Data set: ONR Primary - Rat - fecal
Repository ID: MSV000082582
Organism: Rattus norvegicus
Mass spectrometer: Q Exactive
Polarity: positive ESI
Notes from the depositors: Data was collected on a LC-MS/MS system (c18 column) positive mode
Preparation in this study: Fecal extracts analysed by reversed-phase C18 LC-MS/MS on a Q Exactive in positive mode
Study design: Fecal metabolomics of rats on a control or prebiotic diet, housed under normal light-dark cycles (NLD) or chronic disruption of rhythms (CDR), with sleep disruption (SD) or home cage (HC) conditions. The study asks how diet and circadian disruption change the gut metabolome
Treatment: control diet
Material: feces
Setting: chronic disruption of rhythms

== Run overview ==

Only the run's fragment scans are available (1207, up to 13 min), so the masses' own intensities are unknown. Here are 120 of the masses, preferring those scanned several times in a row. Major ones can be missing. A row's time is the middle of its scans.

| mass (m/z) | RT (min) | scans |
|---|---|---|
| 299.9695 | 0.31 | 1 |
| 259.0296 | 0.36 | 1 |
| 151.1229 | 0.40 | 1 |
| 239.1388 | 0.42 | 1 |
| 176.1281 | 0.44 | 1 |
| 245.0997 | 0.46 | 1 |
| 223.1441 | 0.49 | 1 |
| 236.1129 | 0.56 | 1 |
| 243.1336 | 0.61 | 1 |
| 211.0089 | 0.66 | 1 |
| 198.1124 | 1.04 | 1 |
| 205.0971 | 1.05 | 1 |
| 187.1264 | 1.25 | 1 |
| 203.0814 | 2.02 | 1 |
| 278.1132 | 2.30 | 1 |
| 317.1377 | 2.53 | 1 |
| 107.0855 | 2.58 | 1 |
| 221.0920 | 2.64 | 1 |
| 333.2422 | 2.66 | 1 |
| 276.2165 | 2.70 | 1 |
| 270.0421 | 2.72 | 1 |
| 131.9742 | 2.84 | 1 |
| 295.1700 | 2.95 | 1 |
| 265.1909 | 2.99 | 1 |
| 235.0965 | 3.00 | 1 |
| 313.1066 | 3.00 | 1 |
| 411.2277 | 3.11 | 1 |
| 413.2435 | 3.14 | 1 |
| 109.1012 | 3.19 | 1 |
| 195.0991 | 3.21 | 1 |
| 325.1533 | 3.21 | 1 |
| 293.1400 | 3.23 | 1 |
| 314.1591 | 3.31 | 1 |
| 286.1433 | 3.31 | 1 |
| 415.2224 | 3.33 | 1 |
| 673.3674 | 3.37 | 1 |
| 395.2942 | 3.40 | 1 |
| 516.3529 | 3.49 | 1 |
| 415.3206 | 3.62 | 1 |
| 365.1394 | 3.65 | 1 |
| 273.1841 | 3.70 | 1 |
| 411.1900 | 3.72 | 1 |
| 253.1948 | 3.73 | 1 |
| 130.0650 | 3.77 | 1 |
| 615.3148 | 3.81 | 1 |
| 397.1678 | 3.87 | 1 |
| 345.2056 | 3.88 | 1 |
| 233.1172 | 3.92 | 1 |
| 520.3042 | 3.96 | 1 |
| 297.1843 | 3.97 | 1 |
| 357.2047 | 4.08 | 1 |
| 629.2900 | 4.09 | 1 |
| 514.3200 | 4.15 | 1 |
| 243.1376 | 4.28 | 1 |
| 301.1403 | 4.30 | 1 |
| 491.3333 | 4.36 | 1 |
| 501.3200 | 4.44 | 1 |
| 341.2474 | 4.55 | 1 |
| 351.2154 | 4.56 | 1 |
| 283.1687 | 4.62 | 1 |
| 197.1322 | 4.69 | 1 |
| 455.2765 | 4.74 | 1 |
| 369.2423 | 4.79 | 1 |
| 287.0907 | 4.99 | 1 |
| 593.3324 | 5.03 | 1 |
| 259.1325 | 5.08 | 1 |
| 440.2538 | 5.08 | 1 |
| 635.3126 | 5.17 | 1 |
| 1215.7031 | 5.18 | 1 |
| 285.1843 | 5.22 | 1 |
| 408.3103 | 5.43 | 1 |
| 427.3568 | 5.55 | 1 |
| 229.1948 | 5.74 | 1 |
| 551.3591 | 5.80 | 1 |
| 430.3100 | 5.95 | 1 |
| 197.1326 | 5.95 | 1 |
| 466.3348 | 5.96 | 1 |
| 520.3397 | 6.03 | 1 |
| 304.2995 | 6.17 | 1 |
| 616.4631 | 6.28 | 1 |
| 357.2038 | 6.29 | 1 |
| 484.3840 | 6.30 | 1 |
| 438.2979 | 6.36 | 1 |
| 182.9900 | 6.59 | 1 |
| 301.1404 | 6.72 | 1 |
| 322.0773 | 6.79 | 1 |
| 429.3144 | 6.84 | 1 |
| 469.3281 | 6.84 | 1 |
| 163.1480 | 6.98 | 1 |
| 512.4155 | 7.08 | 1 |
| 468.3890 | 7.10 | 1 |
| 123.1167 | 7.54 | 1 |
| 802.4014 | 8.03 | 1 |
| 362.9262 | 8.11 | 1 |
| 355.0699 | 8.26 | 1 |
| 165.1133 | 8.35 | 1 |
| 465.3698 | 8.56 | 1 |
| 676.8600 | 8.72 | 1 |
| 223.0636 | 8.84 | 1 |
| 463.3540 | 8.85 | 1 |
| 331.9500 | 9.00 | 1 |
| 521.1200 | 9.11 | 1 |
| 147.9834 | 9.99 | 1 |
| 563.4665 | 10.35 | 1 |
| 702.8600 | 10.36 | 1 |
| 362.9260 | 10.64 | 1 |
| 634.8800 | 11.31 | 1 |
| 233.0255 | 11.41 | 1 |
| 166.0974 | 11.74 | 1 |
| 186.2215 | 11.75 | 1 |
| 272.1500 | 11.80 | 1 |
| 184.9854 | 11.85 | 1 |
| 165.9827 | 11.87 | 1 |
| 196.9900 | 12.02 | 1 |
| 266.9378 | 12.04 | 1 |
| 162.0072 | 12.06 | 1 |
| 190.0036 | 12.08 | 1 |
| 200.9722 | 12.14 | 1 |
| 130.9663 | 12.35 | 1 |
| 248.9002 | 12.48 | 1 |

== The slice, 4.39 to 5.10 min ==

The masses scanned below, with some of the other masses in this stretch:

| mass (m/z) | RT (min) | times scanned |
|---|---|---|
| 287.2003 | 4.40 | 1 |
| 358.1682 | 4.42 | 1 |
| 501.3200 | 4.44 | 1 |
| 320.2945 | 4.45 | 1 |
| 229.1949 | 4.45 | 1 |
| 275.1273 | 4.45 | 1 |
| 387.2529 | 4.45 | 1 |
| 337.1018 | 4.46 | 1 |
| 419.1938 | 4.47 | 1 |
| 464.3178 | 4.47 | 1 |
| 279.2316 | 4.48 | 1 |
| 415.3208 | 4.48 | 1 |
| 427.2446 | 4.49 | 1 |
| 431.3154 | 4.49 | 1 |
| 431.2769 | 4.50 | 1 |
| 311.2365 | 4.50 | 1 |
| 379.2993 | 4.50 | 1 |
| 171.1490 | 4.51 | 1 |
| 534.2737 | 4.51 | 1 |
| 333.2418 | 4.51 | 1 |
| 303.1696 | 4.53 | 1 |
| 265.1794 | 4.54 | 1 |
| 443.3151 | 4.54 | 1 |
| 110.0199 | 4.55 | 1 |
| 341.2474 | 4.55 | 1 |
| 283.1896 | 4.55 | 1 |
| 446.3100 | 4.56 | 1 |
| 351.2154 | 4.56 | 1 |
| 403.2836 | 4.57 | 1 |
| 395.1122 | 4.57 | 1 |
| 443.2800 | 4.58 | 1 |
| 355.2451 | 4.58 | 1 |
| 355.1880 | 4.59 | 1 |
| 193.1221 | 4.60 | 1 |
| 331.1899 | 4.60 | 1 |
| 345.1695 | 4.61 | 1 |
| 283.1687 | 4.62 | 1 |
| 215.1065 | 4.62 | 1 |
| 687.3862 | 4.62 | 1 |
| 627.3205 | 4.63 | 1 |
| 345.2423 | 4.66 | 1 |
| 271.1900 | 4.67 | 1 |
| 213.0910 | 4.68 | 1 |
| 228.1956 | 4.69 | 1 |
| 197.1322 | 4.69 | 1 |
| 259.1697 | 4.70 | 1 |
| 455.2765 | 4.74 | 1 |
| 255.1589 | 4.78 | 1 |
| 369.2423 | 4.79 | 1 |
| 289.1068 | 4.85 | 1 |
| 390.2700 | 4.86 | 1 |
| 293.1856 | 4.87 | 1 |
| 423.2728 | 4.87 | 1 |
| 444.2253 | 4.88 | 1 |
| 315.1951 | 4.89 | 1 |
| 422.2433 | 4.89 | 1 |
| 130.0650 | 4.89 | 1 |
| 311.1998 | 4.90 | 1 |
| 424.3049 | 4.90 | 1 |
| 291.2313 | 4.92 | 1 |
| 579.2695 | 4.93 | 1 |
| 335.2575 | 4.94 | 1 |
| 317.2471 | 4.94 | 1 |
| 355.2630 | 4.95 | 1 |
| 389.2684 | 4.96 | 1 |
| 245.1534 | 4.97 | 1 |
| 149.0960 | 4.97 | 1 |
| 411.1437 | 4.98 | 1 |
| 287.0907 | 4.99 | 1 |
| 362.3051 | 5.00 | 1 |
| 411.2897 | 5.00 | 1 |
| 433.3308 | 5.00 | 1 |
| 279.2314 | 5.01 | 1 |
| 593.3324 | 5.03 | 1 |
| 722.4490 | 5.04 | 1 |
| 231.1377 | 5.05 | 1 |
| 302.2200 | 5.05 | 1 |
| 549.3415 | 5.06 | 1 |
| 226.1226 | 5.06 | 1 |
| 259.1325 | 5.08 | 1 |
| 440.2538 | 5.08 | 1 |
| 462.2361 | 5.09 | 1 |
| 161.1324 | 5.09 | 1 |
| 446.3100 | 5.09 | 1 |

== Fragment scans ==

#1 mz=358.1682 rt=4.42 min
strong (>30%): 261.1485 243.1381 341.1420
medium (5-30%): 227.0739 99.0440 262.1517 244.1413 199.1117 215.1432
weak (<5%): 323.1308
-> The ion is C17H28NO5S+.
Peaks:
99.0440 = C5H7O2+
199.1117 = C14H15O+
215.1432 = C15H19O+
227.0739 = C11H15O3S+ (C6H13NO2 lost)
243.1381 = C16H19O2+
261.1485 = C16H21O3+
323.1308 = C17H23O4S+ (H2O + NH3 lost)
341.1420 = C17H25O5S+ (NH3 lost)

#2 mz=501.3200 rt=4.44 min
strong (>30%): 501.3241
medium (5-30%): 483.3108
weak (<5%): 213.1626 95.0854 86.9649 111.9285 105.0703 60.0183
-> Best ion formula, uncertain: C30H45O6+.
Peaks:
95.0854 = C7H11+
105.0703 = C8H9+
483.3108 = C30H43O5+ (H2O lost)
501.3241 = C30H45O6+ (precursor)
Structure candidates for C30H44O6 [M+H]+, most likely first:
0.17 C=C1CCCC2CC=CC(CC=CC(=O)OC(C(O)C=CC3CCCC(C)C3)CC3OC3C(O)C1)O2
0.05 CC1(C)CCC(=O)C(C)(C2C(O)CC3(C)C4CC=C5C(CC(=O)C(O)C5(C)C)C4(C)C(=O)CC23C)O1
0.78 other

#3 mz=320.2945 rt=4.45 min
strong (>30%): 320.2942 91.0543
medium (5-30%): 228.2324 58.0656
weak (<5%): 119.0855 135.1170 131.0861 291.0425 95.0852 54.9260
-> C21H38NO+; most likely C21H38NO as [M]+. No structure assigned.
Peaks:
58.0656 = C3H8N+
91.0543 = C7H7+
95.0852 = C7H11+
119.0855 = C9H11+
131.0861 = C10H11+
135.1170 = C10H15+ (C11H23NO lost)
228.2324 = C14H30NO+ (C7H8 lost)
320.2942 = C21H38NO+ (precursor)
Structure candidates for C21H38NO [M]+, most likely first:
0.48 benzyl-(12-hydroxydodecyl)-dimethylazanium, C[N+](C)(CCCCCCCCCCCCO)Cc1ccccc1
0.12 benzyl-(2-hydroxydodecyl)-dimethylazanium, CCCCCCCCCCC(O)C[N+](C)(C)Cc1ccccc1
0.10 benzyl-(11-hydroxydodecyl)-dimethylazanium, CC(O)CCCCCCCCCC[N+](C)(C)Cc1ccccc1
0.30 other

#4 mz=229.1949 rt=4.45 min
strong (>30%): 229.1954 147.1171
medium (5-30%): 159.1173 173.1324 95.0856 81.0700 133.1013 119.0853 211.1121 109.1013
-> The ion is C17H25+.
Peaks:
81.0700 = C6H9+ (C11H16 lost)
95.0856 = C7H11+ (C10H14 lost)
109.1013 = C8H13+ (C9H12 lost)
119.0853 = C9H11+ (C8H14 lost)
133.1013 = C10H13+ (C7H12 lost)
147.1171 = C11H15+ (C6H10 lost)
159.1173 = C12H15+ (C5H10 lost)
173.1324 = C13H17+ (C4H8 lost)
229.1954 = C17H25+ (precursor)

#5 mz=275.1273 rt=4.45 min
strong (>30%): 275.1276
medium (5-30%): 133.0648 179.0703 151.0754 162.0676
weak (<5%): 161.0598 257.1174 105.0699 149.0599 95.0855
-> The ion is C16H19O4+.
Peaks:
95.0855 = C7H11+ (C9H8O4 lost)
105.0699 = C8H9+ (C8H10O4 lost)
133.0648 = C9H9O+ (C7H10O3 lost)
149.0599 = C9H9O2+ (C7H10O2 lost)
151.0754 = C9H11O2+ (C7H8O2 lost)
161.0598 = C10H9O2+ (C6H10O2 lost)
162.0676 = C10H10O2+•
179.0703 = C10H11O3+ (C6H8O lost)
257.1174 = C16H17O3+ (H2O lost)
275.1276 = C16H19O4+ (precursor)

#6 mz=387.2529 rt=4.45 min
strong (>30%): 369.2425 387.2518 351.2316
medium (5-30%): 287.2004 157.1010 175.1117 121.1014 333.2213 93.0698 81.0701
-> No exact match. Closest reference: cholic acid, CC(CCC(=O)O)C1CCC2C3C(O)CC4CC(O)CCC4(C)C3CC(O)C12C ([M+H-H2O]+ 391.2843), shifted by -4.0313 (-H4). Ion formula C24H35O4+. The scaffold is a hypothesis.
Peaks:
81.0701 = C6H9+
93.0698 = C7H9+
121.1014 = C9H13+
157.1010 = C12H13+
333.2213 = C24H29O+ (3 H2O lost)
351.2316 = C24H31O2+ (2 H2O lost)
369.2425 = C24H33O3+ (H2O lost)
387.2518 = C24H35O4+ (precursor)

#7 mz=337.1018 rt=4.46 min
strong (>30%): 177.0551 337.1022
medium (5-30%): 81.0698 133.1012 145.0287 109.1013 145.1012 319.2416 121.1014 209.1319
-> Ranked ion formulas (unconfirmed): C15H17N2O7+, score 0.19. Fragments with one fitting formula: 145.1012 C11H13+, 133.1012 C10H13+, 121.1014 C9H13+, 109.1013 C8H13+, 81.0698 C6H9+.

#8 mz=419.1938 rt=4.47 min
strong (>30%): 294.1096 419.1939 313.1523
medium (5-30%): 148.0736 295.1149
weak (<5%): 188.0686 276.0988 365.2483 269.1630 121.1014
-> C23H28N2NaO4+; most likely C23H28N2O4 as [M+Na]+. No structure assigned.
Peaks:
148.0736 = C7H11NNaO+
188.0686 = C9H11NNaO2+
276.0988 = C16H15NNaO2+ (C7H13NO2 lost)
294.1096 = C16H17NNaO3+ (C7H11NO lost)
313.1523 = C16H22N2NaO3+ (C7H6O lost)
419.1939 = C23H28N2NaO4+ (precursor)

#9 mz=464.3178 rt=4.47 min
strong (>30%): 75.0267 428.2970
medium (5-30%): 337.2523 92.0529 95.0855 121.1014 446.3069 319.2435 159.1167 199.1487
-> Best ion formula, uncertain: C27H46NO3S+.
Peaks:
75.0267 = C3H7S+
92.0529 = C3H10NS+
95.0855 = C7H11+
121.1014 = C9H13+
159.1167 = C12H15+
199.1487 = C15H19+
319.2435 = C24H31+
337.2523 = C24H33O+
428.2970 = C27H42NOS+ (2 H2O lost)

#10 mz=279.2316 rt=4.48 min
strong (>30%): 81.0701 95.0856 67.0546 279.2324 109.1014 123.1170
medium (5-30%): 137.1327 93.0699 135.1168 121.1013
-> The ion is C18H31O2+.
Peaks:
67.0546 = C5H7+
81.0701 = C6H9+ (C12H22O2 lost)
93.0699 = C7H9+ (C11H22O2 lost)
95.0856 = C7H11+ (C11H20O2 lost)
109.1014 = C8H13+ (C10H18O2 lost)
121.1013 = C9H13+ (C9H18O2 lost)
123.1170 = C9H15+ (C9H16O2 lost)
135.1168 = C10H15+ (C8H16O2 lost)
137.1327 = C10H17+ (C8H14O2 lost)
279.2324 = C18H31O2+ (precursor)

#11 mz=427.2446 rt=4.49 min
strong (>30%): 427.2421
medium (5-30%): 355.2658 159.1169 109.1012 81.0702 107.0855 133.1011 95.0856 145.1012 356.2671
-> Ranked ion formulas (unconfirmed): C22H39N2O2S2+, score 0.18. Fragments with one fitting formula: 159.1169 C12H15+, 145.1012 C11H13+, 133.1011 C10H13+, 109.1012 C8H13+, 107.0855 C8H11+, 95.0856 C7H11+, 81.0702 C6H9+.

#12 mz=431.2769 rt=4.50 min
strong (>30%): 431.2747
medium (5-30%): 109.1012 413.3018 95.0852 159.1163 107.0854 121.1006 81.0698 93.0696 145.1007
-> C24H40NaO5+; most likely C24H40O5 as [M+Na]+. No structure assigned.
Peaks:
81.0698 = C6H9+
93.0696 = C7H9+
95.0852 = C7H11+
107.0854 = C8H11+
109.1012 = C8H13+
121.1006 = C9H13+
145.1007 = C11H13+
159.1163 = C12H15+
431.2747 = C24H40NaO5+ (precursor)

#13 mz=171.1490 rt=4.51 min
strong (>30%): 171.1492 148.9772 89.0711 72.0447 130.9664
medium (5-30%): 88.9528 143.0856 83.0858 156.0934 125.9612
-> Best ion formula, uncertain: C9H19N2O+.

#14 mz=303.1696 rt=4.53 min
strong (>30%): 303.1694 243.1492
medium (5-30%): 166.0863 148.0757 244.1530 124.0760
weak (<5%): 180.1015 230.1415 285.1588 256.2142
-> [M+H]+ of C17H22N2O3; a weak lead is CCC1=C(C)C(=O)NC1=Cc1[nH]c(C)c(CCC(=O)O)c1C or something close to it. Likely class: Tetrapyrroles and derivatives.
Peaks:
124.0760 = C7H10NO+ (C10H13NO2 lost)
148.0757 = C9H10NO+ (C8H13NO2 lost)
166.0863 = C9H12NO2+ (C8H11NO lost)
180.1015 = C10H14NO2+ (C7H9NO lost)
243.1492 = C15H19N2O+ (C2H4O2 lost)
285.1588 = C17H21N2O2+ (H2O lost)
303.1694 = C17H23N2O3+ (precursor)
Structure candidates for C17H22N2O3 [M+H]+, most likely first:
0.29 CCC1=C(C)C(=O)NC1=Cc1[nH]c(C)c(CCC(=O)O)c1C
0.05 CCC1=C(CC)C(=Cc2[nH]cc(CCC(=O)O)c2C)NC1=O
0.04 CCC1=C(C)C(=O)NC1=Cc1cc(C)c(CCCC(=O)O)[nH]1
0.62 other

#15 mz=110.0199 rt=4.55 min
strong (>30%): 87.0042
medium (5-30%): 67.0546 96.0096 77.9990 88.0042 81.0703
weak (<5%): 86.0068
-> Unknown.

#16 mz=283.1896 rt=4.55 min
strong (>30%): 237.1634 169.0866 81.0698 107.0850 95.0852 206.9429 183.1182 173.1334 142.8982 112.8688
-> Best ion formula, uncertain: C16H27O4+. This ion alone may not settle the call.
Peaks:
81.0698 = C6H9+
95.0852 = C7H11+ (C9H16O4 lost)
107.0850 = C8H11+ (C8H16O4 lost)
169.0866 = C9H13O3+ (C7H14O lost)
173.1334 = C13H17+

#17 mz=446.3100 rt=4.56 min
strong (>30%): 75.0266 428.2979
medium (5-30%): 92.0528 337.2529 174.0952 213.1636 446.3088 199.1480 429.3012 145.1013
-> [M+H-2H2O]+ of C27H47NO4S; a weak lead is CSCCNC(=O)CCC(C)C1CCC2C3C(O)CC4CC(O)CCC4(C)C3CC(O)C12C or something close to it.
Peaks:
75.0266 = C3H7S+
92.0528 = C3H10NS+
145.1013 = C11H13+
174.0952 = C8H16NOS+
199.1480 = C15H19+
213.1636 = C16H21+
337.2529 = C24H33O+
428.2979 = C27H42NOS+ (H2O lost)
446.3088 = C27H44NO2S+ (precursor)
Structure candidates for C27H47NO4S [M+H-2H2O]+, most likely first:
0.38 CSCCNC(=O)CCC(C)C1CCC2C3C(O)CC4CC(O)CCC4(C)C3CC(O)C12C
0.62 other

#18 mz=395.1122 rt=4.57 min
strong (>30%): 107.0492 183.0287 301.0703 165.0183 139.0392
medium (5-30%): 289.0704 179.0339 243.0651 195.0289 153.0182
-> C22H19O7+; most likely C22H18O7 as [M+H]+. No structure assigned. Likely class: Diarylheptanoids.
Peaks:
107.0492 = C7H7O+
139.0392 = C7H7O3+
153.0182 = C7H5O4+
165.0183 = C8H5O4+
179.0339 = C9H7O4+
183.0287 = C8H7O5+
195.0289 = C9H7O5+
243.0651 = C14H11O4+ (C8H8O3 lost)
289.0704 = C15H13O6+ (C7H6O lost)
301.0703 = C16H13O6+ (C6H6O lost)
Structure candidates for C22H18O7 [M+H]+, most likely first:
0.11 O=C1c2c(O)cc(O)c(Cc3ccccc3O)c2OC(c2ccc(O)cc2)C1O (in silico)
0.04 Gericudranin E, O=C1c2c(cc(O)c(Cc3ccc(O)cc3)c2O)OC(c2ccc(O)cc2)C1O
0.03 O=C1c2c(cc(O)c(Cc3ccccc3O)c2O)OC(c2ccc(O)cc2)C1O (in silico)
0.82 other

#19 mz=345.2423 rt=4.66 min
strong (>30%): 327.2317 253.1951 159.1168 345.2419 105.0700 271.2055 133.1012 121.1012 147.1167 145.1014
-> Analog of pregnenolone (CC(=O)C1CCC2C3CC=C4CC(O)CCC4(C)C3CCC12C); mass difference +27.9949, +CO. That gives C22H32O3 ([M+H]+). Treat the relationship as a lead only.
Peaks:
105.0700 = C8H9+
121.1012 = C9H13+
133.1012 = C10H13+
145.1014 = C11H13+
147.1167 = C11H15+ (C11H18O3 lost)
159.1168 = C12H15+ (C10H18O3 lost)
327.2317 = C22H31O2+ (H2O lost)
345.2419 = C22H33O3+ (precursor)

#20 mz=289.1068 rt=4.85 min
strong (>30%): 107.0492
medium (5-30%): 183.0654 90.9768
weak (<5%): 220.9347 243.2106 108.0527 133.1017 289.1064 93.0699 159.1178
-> C16H17O5+; most likely C16H16O5 as [M+H]+. No structure assigned.
Peaks:
107.0492 = C7H7O+ (C9H10O4 lost)
183.0654 = C9H11O4+ (C7H6O lost)
289.1064 = C16H17O5+ (precursor)
Structure candidates for C16H16O5 [M+H]+, most likely first:
0.18 Asebogenin, COc1cc(O)c(C(=O)CCc2ccc(O)cc2)c(O)c1
0.05 COc1cc(O)cc(O)c1C(=O)CCc1ccc(O)cc1
0.77 other

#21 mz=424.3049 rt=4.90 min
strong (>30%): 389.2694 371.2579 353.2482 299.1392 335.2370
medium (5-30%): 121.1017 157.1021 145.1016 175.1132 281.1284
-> [M+NH4]+ of C24H38O5; probably CC(CCC(=O)O)C1CCC2C3C(=O)C(O)C4CC(O)CCC4(C)C3CCC12C or a near isomer.
Peaks:
121.1017 = C9H13+
145.1016 = C11H13+
157.1021 = C12H13+
335.2370 = C24H31O+
353.2482 = C24H33O2+
371.2579 = C24H35O3+ (2 H2O + NH3 lost)
389.2694 = C24H37O4+ (H2O + NH3 lost)
Structure candidates for C24H38O5 [M+NH4]+, most likely first:
0.11 CC(CCC(=O)O)C1CCC2C3C(=O)C(O)C4CC(O)CCC4(C)C3CCC12C
0.89 other

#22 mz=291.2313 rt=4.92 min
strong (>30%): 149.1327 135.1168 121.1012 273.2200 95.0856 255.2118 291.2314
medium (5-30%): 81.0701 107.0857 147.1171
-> C19H31O2+; most likely C19H30O2 as [M+H]+. No structure assigned.
Peaks:
81.0701 = C6H9+
95.0856 = C7H11+ (C12H20O2 lost)
107.0857 = C8H11+ (C11H20O2 lost)
121.1012 = C9H13+ (C10H18O2 lost)
135.1168 = C10H15+ (C9H16O2 lost)
147.1171 = C11H15+ (C8H16O2 lost)
149.1327 = C11H17+ (C8H14O2 lost)
255.2118 = C19H27+ (2 H2O lost)
291.2314 = C19H31O2+ (precursor)
Structure candidates for C19H30O2 [M+H]+, most likely first:
0.11 androst-5-en-3beta,17beta-diol, CC12CCC(O)CC1=CCC1C2CCC2(C)C(O)CCC12
0.89 other

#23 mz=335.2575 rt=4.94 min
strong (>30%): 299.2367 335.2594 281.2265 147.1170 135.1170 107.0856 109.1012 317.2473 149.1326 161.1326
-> Level 3: C21H34O3 | [M+H]+ | 11-Keto-pregnanediol or isomer | C1CC2CC(O)CCC2(C)C2C(=O)CC3(C)C(C(C)O)CCC3C12.
Peaks:
107.0856 = C8H11+
109.1012 = C8H13+
135.1170 = C10H15+
147.1170 = C11H15+ (C10H20O3 lost)
149.1326 = C11H17+ (C10H18O3 lost)
161.1326 = C12H17+ (C9H18O3 lost)
281.2265 = C21H29+ (3 H2O lost)
299.2367 = C21H31O+ (2 H2O lost)
317.2473 = C21H33O2+ (H2O lost)
335.2594 = C21H35O3+ (precursor)

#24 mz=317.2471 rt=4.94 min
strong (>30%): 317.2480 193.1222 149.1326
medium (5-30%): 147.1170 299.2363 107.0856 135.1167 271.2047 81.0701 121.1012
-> Appears at about the same time as scan 23, and the two masses fit one molecule, C21H34O3, as [M+H]+ there and [M+H-H2O]+ here. So this ion is probably C21H33O2+.
Peaks:
81.0701 = C6H9+
107.0856 = C8H11+
121.1012 = C9H13+ (C12H20O2 lost)
135.1167 = C10H15+ (C11H18O2 lost)
147.1170 = C11H15+ (C10H18O2 lost)
149.1326 = C11H17+ (C10H16O2 lost)
193.1222 = C12H17O2+ (C9H16 lost)
271.2047 = C19H27O+ (C2H6O lost)
299.2363 = C21H31O+ (H2O lost)
317.2480 = C21H33O2+ (precursor)

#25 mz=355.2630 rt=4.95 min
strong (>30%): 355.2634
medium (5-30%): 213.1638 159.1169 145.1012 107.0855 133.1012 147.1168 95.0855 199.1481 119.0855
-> The ion is C24H35O2+.
Peaks:
95.0855 = C7H11+
107.0855 = C8H11+
119.0855 = C9H11+
133.1012 = C10H13+
145.1012 = C11H13+
147.1168 = C11H15+
159.1169 = C12H15+ (C12H20O2 lost)
199.1481 = C15H19+ (C9H16O2 lost)
213.1638 = C16H21+ (C8H14O2 lost)
355.2634 = C24H35O2+ (precursor)

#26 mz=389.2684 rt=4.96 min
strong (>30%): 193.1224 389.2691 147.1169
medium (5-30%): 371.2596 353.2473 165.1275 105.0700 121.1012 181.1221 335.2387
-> Appears at about the same time as scan 21, and together they fit one molecule, C24H38O5, as [M+NH4]+ there and [M+H-H2O]+ here. That would make the ion C24H37O4+.
Peaks:
105.0700 = C8H9+
121.1012 = C9H13+
147.1169 = C11H15+
165.1275 = C11H17O+
181.1221 = C11H17O2+
193.1224 = C12H17O2+ (C12H20O2 lost)
335.2387 = C24H31O+ (3 H2O lost)
353.2473 = C24H33O2+ (2 H2O lost)
371.2596 = C24H35O3+ (H2O lost)
389.2691 = C24H37O4+ (precursor)

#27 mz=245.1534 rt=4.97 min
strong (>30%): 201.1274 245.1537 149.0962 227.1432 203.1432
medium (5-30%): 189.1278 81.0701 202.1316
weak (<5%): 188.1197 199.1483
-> The ion is C16H21O2+.
Peaks:
81.0701 = C6H9+ (C10H12O2 lost)
149.0962 = C10H13O+ (C6H8O lost)
189.1278 = C13H17O+ (C3H4O lost)
201.1274 = C14H17O+ (C2H4O lost)
203.1432 = C14H19O+ (C2H2O lost)
227.1432 = C16H19O+ (H2O lost)
245.1537 = C16H21O2+ (precursor)

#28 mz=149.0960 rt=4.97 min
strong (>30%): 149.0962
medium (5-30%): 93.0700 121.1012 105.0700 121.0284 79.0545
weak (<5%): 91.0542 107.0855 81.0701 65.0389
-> The ion is C10H13O+.
Peaks:
65.0389 = C5H5+ (C5H8O lost)
79.0545 = C6H7+ (C4H6O lost)
81.0701 = C6H9+ (C4H4O lost)
91.0542 = C7H7+ (C3H6O lost)
93.0700 = C7H9+ (C3H4O lost)
105.0700 = C8H9+ (C2H4O lost)
107.0855 = C8H11+ (C2H2O lost)
121.1012 = C9H13+ (CO lost)
149.0962 = C10H13O+ (precursor)

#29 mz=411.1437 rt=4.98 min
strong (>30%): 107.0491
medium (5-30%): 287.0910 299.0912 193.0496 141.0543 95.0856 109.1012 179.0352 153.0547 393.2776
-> C23H23O7+; most likely C23H22O7 as [M+H]+. No structure assigned.
Peaks:
95.0856 = C7H11+
107.0491 = C7H7O+
109.1012 = C8H13+
141.0543 = C7H9O3+
153.0547 = C8H9O3+
193.0496 = C10H9O4+
287.0910 = C16H15O5+ (C7H8O2 lost)
299.0912 = C17H15O5+ (C6H8O2 lost)
Structure candidates for C23H22O7 [M+H]+, most likely first:
0.15 COc1cc(O)c(Cc2ccccc2O)c(O)c1C(=O)C(O)Cc1ccc(O)cc1 (in silico)
0.85 other

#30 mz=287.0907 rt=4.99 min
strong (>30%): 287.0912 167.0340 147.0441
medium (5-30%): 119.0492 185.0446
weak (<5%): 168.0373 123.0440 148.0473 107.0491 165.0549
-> [M+H]+ of Sakuranetin (C16H14O5); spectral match. COc1cc(O)c2c(c1)OC(c1ccc(O)cc1)CC2=O.
Peaks:
107.0491 = C7H7O+ (C9H8O4 lost)
119.0492 = C8H7O+ (C8H8O4 lost)
123.0440 = C7H7O2+ (C9H8O3 lost)
147.0441 = C9H7O2+ (C7H8O3 lost)
165.0549 = C9H9O3+ (C7H6O2 lost)
167.0340 = C8H7O4+ (C8H8O lost)
287.0912 = C16H15O5+ (precursor)

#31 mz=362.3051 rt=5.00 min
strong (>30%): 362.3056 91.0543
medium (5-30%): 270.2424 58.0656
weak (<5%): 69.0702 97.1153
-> The ion is C23H40NO2+. Likely class: Benzene and substituted derivatives.
Peaks:
58.0656 = C3H8N+
91.0543 = C7H7+
270.2424 = C16H32NO2+ (C7H8 lost)
362.3056 = C23H40NO2+ (precursor)

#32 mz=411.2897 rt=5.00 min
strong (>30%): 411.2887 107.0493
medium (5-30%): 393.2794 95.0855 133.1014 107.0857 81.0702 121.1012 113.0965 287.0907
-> The ion is C27H39O3+. Likely class: Steroids and steroid derivatives.
Peaks:
81.0702 = C6H9+
95.0855 = C7H11+
107.0493 = C7H7O+
107.0857 = C8H11+
113.0965 = C7H13O+
121.1012 = C9H13+
133.1014 = C10H13+
393.2794 = C27H37O2+ (H2O lost)
411.2887 = C27H39O3+ (precursor)

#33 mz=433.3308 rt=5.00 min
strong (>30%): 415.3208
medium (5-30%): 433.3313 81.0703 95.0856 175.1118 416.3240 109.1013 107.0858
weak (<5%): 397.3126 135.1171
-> Level 3: related to the [M+H-H2O]+ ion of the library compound, CCOC(=O)CCC(C)C1CCC2C3CCC4CC(O)CCC4(C)C3CC(O)C12C, with +CH2O (+30.0106 Da). Ion formula C27H45O4+. The scaffold is a hypothesis.
Peaks:
81.0703 = C6H9+
95.0856 = C7H11+
107.0858 = C8H11+
109.1013 = C8H13+
135.1171 = C10H15+
175.1118 = C12H15O+
415.3208 = C27H43O3+ (H2O lost)
433.3313 = C27H45O4+ (precursor)

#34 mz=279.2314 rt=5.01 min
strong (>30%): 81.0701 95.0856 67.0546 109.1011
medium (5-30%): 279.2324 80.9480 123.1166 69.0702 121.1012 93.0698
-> The ion is C18H31O2+. Likely class: Fatty Acyls.
Peaks:
67.0546 = C5H7+
69.0702 = C5H9+
81.0701 = C6H9+ (C12H22O2 lost)
93.0698 = C7H9+ (C11H22O2 lost)
95.0856 = C7H11+ (C11H20O2 lost)
109.1011 = C8H13+ (C10H18O2 lost)
121.1012 = C9H13+ (C9H18O2 lost)
123.1166 = C9H15+ (C9H16O2 lost)
279.2324 = C18H31O2+ (precursor)

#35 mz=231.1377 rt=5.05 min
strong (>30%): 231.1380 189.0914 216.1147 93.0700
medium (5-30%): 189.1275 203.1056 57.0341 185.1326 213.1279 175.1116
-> The ion is C15H19O2+.
Peaks:
57.0341 = C3H5O+ (C12H14O lost)
93.0700 = C7H9+ (C8H10O2 lost)
175.1116 = C12H15O+ (C3H4O lost)
185.1326 = C14H17+ (CH2O2 lost)
189.0914 = C12H13O2+ (C3H6 lost)
189.1275 = C13H17O+ (C2H2O lost)
213.1279 = C15H17O+ (H2O lost)
216.1147 = C14H16O2+•
231.1380 = C15H19O2+ (precursor)

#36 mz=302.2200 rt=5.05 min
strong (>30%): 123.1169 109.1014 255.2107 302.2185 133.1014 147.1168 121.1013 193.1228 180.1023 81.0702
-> Best ion formula, uncertain: C20H29O2+. The selected precursor is its M+1 isotope peak.

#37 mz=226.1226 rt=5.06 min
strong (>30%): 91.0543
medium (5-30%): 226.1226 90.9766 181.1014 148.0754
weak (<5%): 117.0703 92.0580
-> The ion is C15H16NO+.
Peaks:
91.0543 = C7H7+ (C8H9NO lost)
148.0754 = C9H10NO+ (C6H6 lost)
181.1014 = C14H13+ (CH3NO lost)
226.1226 = C15H16NO+ (precursor)

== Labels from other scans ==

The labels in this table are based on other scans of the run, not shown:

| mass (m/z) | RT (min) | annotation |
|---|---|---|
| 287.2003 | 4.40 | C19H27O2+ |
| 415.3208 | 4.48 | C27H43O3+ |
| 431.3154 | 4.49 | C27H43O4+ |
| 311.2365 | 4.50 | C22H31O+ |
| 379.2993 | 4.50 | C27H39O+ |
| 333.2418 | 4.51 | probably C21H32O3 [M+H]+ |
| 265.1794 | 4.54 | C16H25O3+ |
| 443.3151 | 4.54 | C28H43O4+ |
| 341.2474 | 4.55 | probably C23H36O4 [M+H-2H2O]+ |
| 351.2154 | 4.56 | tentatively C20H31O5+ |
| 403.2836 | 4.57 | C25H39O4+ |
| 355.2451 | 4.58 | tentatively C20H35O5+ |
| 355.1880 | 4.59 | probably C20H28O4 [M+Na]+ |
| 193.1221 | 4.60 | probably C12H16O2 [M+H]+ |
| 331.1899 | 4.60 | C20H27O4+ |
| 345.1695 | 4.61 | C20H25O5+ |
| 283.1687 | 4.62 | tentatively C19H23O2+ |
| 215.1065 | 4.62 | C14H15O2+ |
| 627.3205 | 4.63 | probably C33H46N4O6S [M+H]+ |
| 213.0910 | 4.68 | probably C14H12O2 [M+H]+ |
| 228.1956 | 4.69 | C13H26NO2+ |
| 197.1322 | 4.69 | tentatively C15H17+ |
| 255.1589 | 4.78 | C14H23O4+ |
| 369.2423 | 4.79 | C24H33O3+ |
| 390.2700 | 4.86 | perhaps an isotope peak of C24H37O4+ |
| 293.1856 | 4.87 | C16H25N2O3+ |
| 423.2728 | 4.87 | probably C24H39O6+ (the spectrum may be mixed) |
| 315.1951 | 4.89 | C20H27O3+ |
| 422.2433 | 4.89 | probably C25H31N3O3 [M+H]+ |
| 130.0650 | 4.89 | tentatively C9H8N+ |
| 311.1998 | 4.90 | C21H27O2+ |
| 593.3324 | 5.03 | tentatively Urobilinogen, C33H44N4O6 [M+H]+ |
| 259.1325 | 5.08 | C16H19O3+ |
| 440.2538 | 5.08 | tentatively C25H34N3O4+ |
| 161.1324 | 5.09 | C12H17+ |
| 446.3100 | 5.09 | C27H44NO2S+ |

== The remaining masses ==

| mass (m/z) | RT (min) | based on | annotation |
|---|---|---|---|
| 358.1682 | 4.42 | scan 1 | C17H28NO5S+ |
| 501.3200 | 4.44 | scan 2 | tentatively C30H45O6+ |
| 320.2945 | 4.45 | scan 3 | probably C21H38NO [M]+ |
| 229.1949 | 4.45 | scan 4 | C17H25+ |
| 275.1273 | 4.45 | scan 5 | C16H19O4+ |
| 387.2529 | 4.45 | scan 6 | C24H35O4+ |
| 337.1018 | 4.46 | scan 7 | unknown |
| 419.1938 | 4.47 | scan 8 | probably C23H28N2O4 [M+Na]+ |
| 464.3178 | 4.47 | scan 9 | tentatively C27H46NO3S+ |
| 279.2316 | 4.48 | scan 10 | C18H31O2+ |
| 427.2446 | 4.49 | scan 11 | unknown |
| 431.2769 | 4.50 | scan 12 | probably C24H40O5 [M+Na]+ |
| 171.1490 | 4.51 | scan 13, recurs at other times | tentatively C9H19N2O+ (perhaps background, or a peak's tail) |
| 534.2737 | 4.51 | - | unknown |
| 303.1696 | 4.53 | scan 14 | tentatively CCC1=C(C)C(=O)NC1=Cc1[nH]c(C)c(CCC(=O)O)c1C or an isomer, C17H22N2O3 [M+H]+ |
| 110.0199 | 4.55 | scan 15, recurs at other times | unknown (perhaps background, or a peak's tail) |
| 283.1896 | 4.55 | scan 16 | tentatively C16H27O4+ |
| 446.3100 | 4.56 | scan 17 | tentatively CSCCNC(=O)CCC(C)C1CCC2C3C(O)CC4CC(O)CCC4(C)C3CC(O)C12C or an isomer, C27H47NO4S [M+H-2H2O]+ |
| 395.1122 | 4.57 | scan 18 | probably C22H18O7 [M+H]+ |
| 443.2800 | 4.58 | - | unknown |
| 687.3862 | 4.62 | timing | probably [2M+Na]+ of the molecule that gives 355.1880 (C20H28O4) |
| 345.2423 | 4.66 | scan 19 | probably C22H32O3 [M+H]+ |
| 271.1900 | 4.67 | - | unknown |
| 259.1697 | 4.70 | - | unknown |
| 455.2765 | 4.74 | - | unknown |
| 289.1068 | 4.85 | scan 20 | probably C16H16O5 [M+H]+ |
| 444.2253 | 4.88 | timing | probably [M+Na]+ of the molecule that gives 422.2433 (C25H31N3O3) |
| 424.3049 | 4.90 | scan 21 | likely CC(CCC(=O)O)C1CCC2C3C(=O)C(O)C4CC(O)CCC4(C)C3CCC12C or an isomer, C24H38O5 [M+NH4]+ |
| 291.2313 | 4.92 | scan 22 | probably C19H30O2 [M+H]+ |
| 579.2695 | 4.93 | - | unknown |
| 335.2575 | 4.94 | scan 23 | tentatively 11-Keto-pregnanediol or an isomer, C21H34O3 [M+H]+ |
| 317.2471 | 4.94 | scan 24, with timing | probably [M+H-H2O]+ of the molecule that gives 335.2575 (tentatively 11-Keto-pregnanediol or an isomer) |
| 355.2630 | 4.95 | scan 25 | C24H35O2+ |
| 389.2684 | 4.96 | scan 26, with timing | probably [M+H-H2O]+ of the molecule that gives 424.3049 (C24H38O5) |
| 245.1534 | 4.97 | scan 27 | C16H21O2+ |
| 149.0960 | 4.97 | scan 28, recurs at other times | C10H13O+ (perhaps background, or a peak's tail) |
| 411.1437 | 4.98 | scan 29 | probably C23H22O7 [M+H]+ |
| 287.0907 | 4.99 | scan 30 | putatively Sakuranetin, C16H14O5 [M+H]+ |
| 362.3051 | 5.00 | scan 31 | C23H40NO2+ |
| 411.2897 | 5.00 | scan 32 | C27H39O3+ |
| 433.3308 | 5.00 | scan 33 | C27H45O4+ |
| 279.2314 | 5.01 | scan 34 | C18H31O2+ |
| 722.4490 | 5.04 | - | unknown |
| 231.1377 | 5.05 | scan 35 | C15H19O2+ |
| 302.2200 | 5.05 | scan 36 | perhaps an isotope peak of C20H29O2+ |
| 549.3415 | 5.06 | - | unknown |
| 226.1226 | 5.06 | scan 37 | C15H16NO+ |
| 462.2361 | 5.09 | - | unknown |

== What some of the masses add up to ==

- At 4.59 min, 2 masses probably come from one molecule, C20H28O4: 355.1880 [M+Na]+ and 687.3862 [2M+Na]+.
- At 4.89 min, 2 masses probably come from one molecule, C25H31N3O3: 422.2433 [M+H]+ and 444.2253 [M+Na]+.
- At 4.90 min, 2 masses probably come from one molecule, likely CC(CCC(=O)O)C1CCC2C3C(=O)C(O)C4CC(O)CCC4(C)C3CCC12C or an isomer (C24H38O5): 424.3049 [M+NH4]+ and 389.2684 [M+H-H2O]+.
- At 4.94 min, 2 masses probably come from one molecule, tentatively 11-Keto-pregnanediol or an isomer (C21H34O3): 335.2575 [M+H]+ and 317.2471 [M+H-H2O]+.